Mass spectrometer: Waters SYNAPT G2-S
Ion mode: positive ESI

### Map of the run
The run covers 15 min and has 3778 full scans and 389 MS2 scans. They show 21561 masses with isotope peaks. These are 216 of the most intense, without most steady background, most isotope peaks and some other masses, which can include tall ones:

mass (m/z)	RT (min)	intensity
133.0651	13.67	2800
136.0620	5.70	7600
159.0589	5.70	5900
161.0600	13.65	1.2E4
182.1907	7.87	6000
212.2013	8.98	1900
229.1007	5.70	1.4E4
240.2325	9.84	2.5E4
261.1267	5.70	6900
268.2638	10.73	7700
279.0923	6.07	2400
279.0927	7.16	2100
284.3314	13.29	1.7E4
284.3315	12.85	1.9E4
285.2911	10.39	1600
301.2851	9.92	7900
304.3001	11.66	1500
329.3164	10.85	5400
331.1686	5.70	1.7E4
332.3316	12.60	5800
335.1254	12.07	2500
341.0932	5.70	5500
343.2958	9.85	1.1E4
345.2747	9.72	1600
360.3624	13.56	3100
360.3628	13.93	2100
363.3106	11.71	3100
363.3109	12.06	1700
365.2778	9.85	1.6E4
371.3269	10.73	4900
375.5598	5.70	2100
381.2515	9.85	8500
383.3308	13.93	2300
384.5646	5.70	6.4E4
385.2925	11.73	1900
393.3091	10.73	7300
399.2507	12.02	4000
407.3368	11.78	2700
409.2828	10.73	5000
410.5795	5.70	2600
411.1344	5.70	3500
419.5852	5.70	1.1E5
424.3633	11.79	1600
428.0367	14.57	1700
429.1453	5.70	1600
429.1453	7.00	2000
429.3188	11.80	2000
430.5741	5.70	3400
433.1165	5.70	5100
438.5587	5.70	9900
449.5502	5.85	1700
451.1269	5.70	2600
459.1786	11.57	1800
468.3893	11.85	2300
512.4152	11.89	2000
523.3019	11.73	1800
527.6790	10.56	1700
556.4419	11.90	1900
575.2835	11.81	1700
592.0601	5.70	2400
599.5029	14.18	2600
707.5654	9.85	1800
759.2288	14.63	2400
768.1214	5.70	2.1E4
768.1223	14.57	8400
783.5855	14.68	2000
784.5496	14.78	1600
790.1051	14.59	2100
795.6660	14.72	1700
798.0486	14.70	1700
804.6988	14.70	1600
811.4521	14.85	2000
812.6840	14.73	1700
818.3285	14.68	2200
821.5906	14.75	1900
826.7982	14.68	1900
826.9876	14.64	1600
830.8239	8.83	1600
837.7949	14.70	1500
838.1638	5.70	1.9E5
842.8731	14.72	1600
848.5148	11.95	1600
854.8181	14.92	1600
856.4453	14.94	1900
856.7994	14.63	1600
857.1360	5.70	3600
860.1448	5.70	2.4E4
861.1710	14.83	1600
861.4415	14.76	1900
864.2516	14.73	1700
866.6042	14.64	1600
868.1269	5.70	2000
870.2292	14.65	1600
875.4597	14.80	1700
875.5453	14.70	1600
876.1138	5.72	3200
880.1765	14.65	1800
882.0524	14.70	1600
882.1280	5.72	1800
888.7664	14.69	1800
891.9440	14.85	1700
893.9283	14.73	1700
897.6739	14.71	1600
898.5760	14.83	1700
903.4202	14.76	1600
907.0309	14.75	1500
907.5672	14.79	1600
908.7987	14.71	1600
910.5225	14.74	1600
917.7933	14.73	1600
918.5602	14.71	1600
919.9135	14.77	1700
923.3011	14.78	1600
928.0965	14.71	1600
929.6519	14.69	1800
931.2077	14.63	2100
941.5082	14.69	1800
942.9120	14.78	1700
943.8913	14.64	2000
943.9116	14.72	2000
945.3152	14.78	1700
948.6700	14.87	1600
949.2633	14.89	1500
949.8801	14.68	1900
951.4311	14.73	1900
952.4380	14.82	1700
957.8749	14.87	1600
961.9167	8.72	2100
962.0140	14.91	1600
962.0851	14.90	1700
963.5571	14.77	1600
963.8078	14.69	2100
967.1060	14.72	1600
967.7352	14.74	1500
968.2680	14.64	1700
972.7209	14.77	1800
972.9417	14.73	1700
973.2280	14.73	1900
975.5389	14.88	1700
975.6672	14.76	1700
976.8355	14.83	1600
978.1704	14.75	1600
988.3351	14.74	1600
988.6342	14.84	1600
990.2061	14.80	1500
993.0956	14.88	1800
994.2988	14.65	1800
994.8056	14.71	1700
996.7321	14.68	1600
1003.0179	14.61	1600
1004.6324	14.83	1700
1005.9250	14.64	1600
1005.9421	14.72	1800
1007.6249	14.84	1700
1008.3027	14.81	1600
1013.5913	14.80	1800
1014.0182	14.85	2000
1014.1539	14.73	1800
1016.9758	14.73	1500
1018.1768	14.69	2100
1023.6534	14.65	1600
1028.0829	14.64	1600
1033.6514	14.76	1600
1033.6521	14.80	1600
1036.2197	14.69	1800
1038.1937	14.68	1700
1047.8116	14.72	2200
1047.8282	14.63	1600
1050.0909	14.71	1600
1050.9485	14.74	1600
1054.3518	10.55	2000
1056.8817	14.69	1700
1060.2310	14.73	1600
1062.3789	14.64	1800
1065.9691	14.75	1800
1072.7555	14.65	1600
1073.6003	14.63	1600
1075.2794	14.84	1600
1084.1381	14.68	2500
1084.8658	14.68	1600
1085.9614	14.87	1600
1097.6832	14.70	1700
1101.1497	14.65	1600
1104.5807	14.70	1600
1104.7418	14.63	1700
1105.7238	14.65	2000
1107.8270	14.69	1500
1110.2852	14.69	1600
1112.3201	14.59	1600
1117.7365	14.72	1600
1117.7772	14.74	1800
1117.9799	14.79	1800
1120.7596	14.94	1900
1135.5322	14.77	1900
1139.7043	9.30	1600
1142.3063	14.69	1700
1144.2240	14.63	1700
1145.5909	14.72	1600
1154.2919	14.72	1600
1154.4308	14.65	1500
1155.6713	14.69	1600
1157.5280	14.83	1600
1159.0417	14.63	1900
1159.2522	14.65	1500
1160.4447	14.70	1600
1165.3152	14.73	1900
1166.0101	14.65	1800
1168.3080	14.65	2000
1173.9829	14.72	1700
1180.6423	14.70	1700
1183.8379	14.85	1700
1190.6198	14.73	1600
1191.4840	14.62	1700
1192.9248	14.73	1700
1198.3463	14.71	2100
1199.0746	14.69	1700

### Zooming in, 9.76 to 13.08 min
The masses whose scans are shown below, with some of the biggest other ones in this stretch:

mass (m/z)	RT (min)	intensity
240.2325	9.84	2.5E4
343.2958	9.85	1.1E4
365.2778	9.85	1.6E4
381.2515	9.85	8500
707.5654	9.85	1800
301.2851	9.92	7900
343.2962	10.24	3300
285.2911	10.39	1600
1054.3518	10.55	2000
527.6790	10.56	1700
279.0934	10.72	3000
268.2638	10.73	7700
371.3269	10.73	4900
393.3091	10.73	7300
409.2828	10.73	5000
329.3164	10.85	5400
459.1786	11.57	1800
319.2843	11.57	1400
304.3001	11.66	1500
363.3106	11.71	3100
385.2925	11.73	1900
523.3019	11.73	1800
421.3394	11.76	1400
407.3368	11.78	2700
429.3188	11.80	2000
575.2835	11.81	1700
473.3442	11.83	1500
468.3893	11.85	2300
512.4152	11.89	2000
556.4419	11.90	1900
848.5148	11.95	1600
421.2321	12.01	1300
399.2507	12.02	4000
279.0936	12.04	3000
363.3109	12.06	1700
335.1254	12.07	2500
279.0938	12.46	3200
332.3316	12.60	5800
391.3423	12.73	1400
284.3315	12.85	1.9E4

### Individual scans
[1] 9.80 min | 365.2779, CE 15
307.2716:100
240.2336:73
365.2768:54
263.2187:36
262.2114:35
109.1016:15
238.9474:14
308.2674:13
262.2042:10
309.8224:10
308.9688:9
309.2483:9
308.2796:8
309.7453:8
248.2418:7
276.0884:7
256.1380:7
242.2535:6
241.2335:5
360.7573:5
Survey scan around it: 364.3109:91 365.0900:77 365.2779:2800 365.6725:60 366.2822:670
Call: Lauramidopropyl betaine, CCCCCCCCCCCC(=O)NCCC[N+](C)(C)CC(=O)[O-] or a close isomer (C19H38N2O3, [M+Na]+). Confidence 0.92.
Annotated peaks:
  365.2768 C19H38N2NaO3+ (precursor)
  309.2483 C16H34N2NaO2+ loss of C3H4O
  262.2114 C15H29NNaO+
  240.2336 C15H30NO+
  109.1016 C8H13+

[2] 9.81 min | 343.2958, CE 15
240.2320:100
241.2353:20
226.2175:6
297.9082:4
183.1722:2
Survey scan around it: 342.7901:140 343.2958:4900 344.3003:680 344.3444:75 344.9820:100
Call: Comes out with scan 1, and the two masses fit one molecule, C19H38N2O3, as [M+Na]+ there and [M+H]+ here. The ion is then C19H39N2O3+.
Annotated peaks:
  240.2320 C15H30NO+
  226.2175 C14H28NO+

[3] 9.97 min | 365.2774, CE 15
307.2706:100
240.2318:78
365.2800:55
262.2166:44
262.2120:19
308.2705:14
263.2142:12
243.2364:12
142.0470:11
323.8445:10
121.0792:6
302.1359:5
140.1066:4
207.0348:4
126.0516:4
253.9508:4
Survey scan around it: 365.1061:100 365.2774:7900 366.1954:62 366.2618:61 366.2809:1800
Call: Lauramidopropyl betaine, CCCCCCCCCCCC(=O)NCCC[N+](C)(C)CC(=O)[O-] or a close isomer (C19H38N2O3, [M+Na]+). Confidence 0.92.
Annotated peaks:
  365.2800 C19H38N2NaO3+ (precursor)
  262.2166 C17H28NO+
  262.2120 C15H29NNaO+
  240.2318 C15H30NO+
  142.0470 C4H9NNaO3+
  140.1066 C8H14NO+

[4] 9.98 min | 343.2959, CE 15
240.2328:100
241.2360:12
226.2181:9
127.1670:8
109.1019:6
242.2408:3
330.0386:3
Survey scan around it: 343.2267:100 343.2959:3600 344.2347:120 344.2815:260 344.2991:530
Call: Comes out with scan 1, and together they fit one molecule, C19H38N2O3, as [M+Na]+ there and [M+H]+ here. So this ion is probably C19H39N2O3+.
Annotated peaks:
  240.2328 C15H30NO+
  226.2181 C14H28NO+
  109.1019 C8H13+

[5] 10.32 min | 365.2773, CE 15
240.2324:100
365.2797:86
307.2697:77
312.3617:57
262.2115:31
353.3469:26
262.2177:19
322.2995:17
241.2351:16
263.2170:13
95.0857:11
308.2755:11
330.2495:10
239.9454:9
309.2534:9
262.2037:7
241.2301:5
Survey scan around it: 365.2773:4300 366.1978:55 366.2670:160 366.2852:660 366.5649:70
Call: Lauramidopropyl betaine, CCCCCCCCCCCC(=O)NCCC[N+](C)(C)CC(=O)[O-] or a close isomer (C19H38N2O3, [M+Na]+). Confidence 0.95.
Annotated peaks:
  365.2797 C19H38N2NaO3+ (precursor)
  262.2177 C17H28NO+
  262.2115 C15H29NNaO+
  240.2324 C15H30NO+
  95.0857 C7H11+

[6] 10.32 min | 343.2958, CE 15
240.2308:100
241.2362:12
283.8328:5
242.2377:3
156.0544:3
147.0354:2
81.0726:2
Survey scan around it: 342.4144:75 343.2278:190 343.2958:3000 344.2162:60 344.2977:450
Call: Ion formula C19H39N2O3+; adduct and structure open. Confidence 1.00. Likely class: Carboxylic acids and derivatives.
Annotated peaks:
  240.2308 C15H30NO+

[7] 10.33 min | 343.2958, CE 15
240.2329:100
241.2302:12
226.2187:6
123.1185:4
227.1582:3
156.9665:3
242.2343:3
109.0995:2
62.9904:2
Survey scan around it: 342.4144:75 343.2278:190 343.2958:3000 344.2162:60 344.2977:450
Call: Ion formula C19H39N2O3+; adduct and structure open. Confidence 1.00. Likely class: Carboxylic acids and derivatives.
Annotated peaks:
  240.2329 C15H30NO+

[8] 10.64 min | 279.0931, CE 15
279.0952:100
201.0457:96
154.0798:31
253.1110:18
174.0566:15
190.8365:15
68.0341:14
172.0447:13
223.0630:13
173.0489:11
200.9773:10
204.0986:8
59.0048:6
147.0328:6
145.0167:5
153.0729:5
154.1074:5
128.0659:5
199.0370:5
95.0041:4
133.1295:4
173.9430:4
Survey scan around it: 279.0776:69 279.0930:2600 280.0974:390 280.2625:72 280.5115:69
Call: Triphenylphosphine oxide, O=P(c1ccccc1)(c1ccccc1)c1ccccc1; C18H15OP, [M+H]+. No standard was run. Confidence 0.95. Likely class: Benzene and substituted derivatives.
Candidates for C18H15OP [M+H]+, with the chance of each:
  Triphenylphosphine oxide, O=P(c1ccccc1)(c1ccccc1)c1ccccc1, p=0.95
  other, p=0.05
Annotated peaks:
  279.0952 C18H16OP+ (precursor)
  201.0457 C12H10OP+ loss of C6H6

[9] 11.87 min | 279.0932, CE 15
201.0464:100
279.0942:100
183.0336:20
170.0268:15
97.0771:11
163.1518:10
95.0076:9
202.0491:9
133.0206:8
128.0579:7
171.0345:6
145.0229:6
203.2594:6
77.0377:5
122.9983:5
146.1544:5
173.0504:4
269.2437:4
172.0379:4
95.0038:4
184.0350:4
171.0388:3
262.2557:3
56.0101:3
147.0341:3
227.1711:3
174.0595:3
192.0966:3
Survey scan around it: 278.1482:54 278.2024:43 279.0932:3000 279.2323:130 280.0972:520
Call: Triphenylphosphine oxide, O=P(c1ccccc1)(c1ccccc1)c1ccccc1; C18H15OP, [M+H]+. No standard was run. Confidence 1.00. Likely class: Benzene and substituted derivatives.
Candidates for C18H15OP [M+H]+, with the chance of each:
  Triphenylphosphine oxide, O=P(c1ccccc1)(c1ccccc1)c1ccccc1, p=1.00
  other, p=0.00
Annotated peaks:
  279.0942 C18H16OP+ (precursor)
  201.0464 C12H10OP+ loss of C6H6
  122.9983 C6H4OP+

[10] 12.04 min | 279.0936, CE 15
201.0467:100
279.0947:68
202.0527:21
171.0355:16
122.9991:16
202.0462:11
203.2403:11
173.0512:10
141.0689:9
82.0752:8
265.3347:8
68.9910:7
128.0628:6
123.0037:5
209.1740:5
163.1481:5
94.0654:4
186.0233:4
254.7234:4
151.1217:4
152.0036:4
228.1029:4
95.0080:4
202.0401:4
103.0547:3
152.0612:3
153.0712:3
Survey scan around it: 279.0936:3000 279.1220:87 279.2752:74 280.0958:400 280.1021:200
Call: Triphenylphosphine oxide, O=P(c1ccccc1)(c1ccccc1)c1ccccc1; C18H15OP, [M+H]+. No standard was run. Confidence 1.00.
Candidates for C18H15OP [M+H]+, with the chance of each:
  Triphenylphosphine oxide, O=P(c1ccccc1)(c1ccccc1)c1ccccc1, p=1.00
  other, p=0.00
Annotated peaks:
  279.0947 C18H16OP+ (precursor)
  201.0467 C12H10OP+ loss of C6H6
  122.9991 C6H4OP+

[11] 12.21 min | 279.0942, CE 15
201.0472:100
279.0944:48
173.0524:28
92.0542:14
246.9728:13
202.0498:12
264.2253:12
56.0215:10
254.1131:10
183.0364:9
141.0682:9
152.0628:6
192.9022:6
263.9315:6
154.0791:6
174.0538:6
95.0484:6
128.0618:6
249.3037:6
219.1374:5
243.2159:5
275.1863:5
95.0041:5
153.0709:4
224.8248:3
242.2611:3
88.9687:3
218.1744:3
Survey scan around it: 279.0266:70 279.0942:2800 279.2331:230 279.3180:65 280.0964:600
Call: Triphenylphosphine oxide, O=P(c1ccccc1)(c1ccccc1)c1ccccc1; C18H15OP, [M+H]+. No standard was run. Confidence 1.00. Likely class: Benzene and substituted derivatives.
Candidates for C18H15OP [M+H]+, with the chance of each:
  Triphenylphosphine oxide, O=P(c1ccccc1)(c1ccccc1)c1ccccc1, p=1.00
  other, p=0.00
Annotated peaks:
  279.0944 C18H16OP+ (precursor)
  201.0472 C12H10OP+ loss of C6H6

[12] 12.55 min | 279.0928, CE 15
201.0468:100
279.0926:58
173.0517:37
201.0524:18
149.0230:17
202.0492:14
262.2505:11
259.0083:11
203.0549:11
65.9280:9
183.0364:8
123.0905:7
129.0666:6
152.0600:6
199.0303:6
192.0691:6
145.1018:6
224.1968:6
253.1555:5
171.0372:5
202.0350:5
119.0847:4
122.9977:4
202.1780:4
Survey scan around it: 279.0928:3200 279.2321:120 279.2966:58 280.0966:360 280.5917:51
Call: Triphenylphosphine oxide, O=P(c1ccccc1)(c1ccccc1)c1ccccc1; C18H15OP, [M+H]+. No standard was run. Confidence 0.95. Likely class: Benzene and substituted derivatives.
Candidates for C18H15OP [M+H]+, with the chance of each:
  Triphenylphosphine oxide, O=P(c1ccccc1)(c1ccccc1)c1ccccc1, p=0.95
  other, p=0.05
Annotated peaks:
  279.0926 C18H16OP+ (precursor)
  201.0468 C12H10OP+ loss of C6H6
  199.0303 C12H8OP+ loss of C6H8

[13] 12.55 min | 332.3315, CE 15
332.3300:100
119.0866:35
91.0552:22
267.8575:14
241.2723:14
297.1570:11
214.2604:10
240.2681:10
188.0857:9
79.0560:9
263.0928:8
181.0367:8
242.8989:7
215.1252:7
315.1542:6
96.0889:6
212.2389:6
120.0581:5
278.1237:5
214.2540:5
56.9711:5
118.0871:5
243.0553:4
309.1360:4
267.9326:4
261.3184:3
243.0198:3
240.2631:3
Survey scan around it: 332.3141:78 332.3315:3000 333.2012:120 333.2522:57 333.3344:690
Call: Best ion formula, uncertain: C23H42N+.

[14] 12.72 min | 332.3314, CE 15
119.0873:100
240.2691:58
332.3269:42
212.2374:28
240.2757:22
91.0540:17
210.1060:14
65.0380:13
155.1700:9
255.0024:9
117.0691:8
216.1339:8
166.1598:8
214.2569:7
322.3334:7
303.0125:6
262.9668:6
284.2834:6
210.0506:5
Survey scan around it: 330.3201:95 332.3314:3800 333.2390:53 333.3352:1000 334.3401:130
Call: Ion formula C23H42N+; adduct and structure open. A better scan would help confirm this.

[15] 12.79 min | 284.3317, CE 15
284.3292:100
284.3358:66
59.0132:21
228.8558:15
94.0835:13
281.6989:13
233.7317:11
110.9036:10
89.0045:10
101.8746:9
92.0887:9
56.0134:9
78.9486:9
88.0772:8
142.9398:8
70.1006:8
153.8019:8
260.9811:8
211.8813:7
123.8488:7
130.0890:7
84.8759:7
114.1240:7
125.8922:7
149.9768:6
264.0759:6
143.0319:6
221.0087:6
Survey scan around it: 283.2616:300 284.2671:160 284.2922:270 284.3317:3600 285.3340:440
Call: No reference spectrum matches. No confident formula.

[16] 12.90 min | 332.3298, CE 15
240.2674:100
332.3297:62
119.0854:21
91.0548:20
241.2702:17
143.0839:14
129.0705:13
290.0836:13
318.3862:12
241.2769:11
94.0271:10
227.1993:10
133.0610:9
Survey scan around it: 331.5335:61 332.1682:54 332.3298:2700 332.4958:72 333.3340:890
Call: Benzyl-dimethyl-tetradecylammonium, CCCCCCCCCCCCCC[N+](C)(C)Cc1ccccc1 or a close isomer (C23H42N, [M]+). Confidence 0.91. Likely class: Benzene and substituted derivatives.
Candidates for C23H42N [M]+, with the chance of each:
  Benzyl-dimethyl-tetradecylammonium, CCCCCCCCCCCCCC[N+](C)(C)Cc1ccccc1, p=0.44
  other, p=0.56
Annotated peaks:
  332.3297 C23H42N+ (precursor)
  240.2674 C16H34N+ loss of C7H8
  119.0854 C9H11+
  91.0548 C7H7+

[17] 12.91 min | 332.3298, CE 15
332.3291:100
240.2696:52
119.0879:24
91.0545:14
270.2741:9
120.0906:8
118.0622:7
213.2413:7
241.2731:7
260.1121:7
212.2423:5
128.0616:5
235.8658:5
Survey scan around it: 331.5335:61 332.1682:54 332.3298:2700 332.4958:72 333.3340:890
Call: Best ion formula, uncertain: C23H42N+. A better scan would help confirm this.

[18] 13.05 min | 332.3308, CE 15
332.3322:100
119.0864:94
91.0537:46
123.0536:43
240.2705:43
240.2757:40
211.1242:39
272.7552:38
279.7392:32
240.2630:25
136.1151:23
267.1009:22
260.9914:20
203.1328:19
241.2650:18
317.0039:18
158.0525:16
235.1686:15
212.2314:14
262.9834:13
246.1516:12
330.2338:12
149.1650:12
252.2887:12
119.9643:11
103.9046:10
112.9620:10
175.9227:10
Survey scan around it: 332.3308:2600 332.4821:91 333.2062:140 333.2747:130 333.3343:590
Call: Best ion formula, uncertain: C23H42N+. A better scan would help confirm this. Some main peaks are unassigned, so the spectrum may be mixed.

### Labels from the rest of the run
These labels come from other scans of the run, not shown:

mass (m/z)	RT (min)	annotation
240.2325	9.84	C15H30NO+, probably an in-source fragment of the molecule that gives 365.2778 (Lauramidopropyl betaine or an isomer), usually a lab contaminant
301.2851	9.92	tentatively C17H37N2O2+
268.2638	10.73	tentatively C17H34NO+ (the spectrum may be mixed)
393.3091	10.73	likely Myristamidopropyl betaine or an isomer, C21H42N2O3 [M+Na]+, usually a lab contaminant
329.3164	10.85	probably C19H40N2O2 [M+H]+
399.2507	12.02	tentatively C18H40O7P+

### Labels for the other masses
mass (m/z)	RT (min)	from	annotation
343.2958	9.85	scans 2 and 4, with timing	probably [M+H]+ of the molecule that gives 365.2778 (Lauramidopropyl betaine or an isomer), usually a lab contaminant
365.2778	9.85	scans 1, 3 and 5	Lauramidopropyl betaine or an isomer, C19H38N2O3 [M+Na]+, usually a lab contaminant
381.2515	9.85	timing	probably [M+K]+ of the molecule that gives 365.2778 (Lauramidopropyl betaine or an isomer), usually a lab contaminant
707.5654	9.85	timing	probably [2M+Na]+ of the molecule that gives 365.2778 (Lauramidopropyl betaine or an isomer), usually a lab contaminant
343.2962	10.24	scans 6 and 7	C19H39N2O3+
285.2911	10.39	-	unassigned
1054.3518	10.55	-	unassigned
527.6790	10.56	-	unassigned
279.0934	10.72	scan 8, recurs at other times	Triphenylphosphine oxide, C18H15OP [M+H]+, usually a lab contaminant (perhaps background, or a peak's tail)
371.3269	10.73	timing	probably [M+H]+ of the molecule that gives 393.3091 (likely Myristamidopropyl betaine or an isomer), usually a lab contaminant
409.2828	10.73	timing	probably [M+K]+ of the molecule that gives 393.3091 (likely Myristamidopropyl betaine or an isomer), usually a lab contaminant
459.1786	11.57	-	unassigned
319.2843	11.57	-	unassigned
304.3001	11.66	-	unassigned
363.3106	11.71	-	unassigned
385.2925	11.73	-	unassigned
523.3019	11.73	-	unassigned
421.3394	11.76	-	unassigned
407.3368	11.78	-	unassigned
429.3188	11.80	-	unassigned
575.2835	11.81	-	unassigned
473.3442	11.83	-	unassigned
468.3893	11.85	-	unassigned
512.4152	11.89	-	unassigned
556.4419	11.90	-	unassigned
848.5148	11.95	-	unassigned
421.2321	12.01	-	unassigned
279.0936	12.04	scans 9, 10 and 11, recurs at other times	Triphenylphosphine oxide, C18H15OP [M+H]+, usually a lab contaminant (perhaps background, or a peak's tail)
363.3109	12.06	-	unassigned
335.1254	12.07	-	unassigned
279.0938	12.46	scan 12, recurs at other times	Triphenylphosphine oxide, C18H15OP [M+H]+, usually a lab contaminant (perhaps background, or a peak's tail)
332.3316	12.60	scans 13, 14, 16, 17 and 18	Benzyl-dimethyl-tetradecylammonium or an isomer, C23H42N [M]+, usually a lab contaminant
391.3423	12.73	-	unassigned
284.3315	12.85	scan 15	unassigned

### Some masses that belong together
- At 9.85 min, 5 masses probably come from one molecule, Lauramidopropyl betaine or an isomer (C19H38N2O3), usually a lab contaminant: 365.2778 [M+Na]+, 343.2958 [M+H]+, 381.2515 [M+K]+, 707.5654 [2M+Na]+ and 240.2325 fragment.
- At 10.73 min, 3 masses probably come from one molecule, likely Myristamidopropyl betaine or an isomer (C21H42N2O3), usually a lab contaminant: 393.3091 [M+Na]+, 371.3269 [M+H]+ and 409.2828 [M+K]+.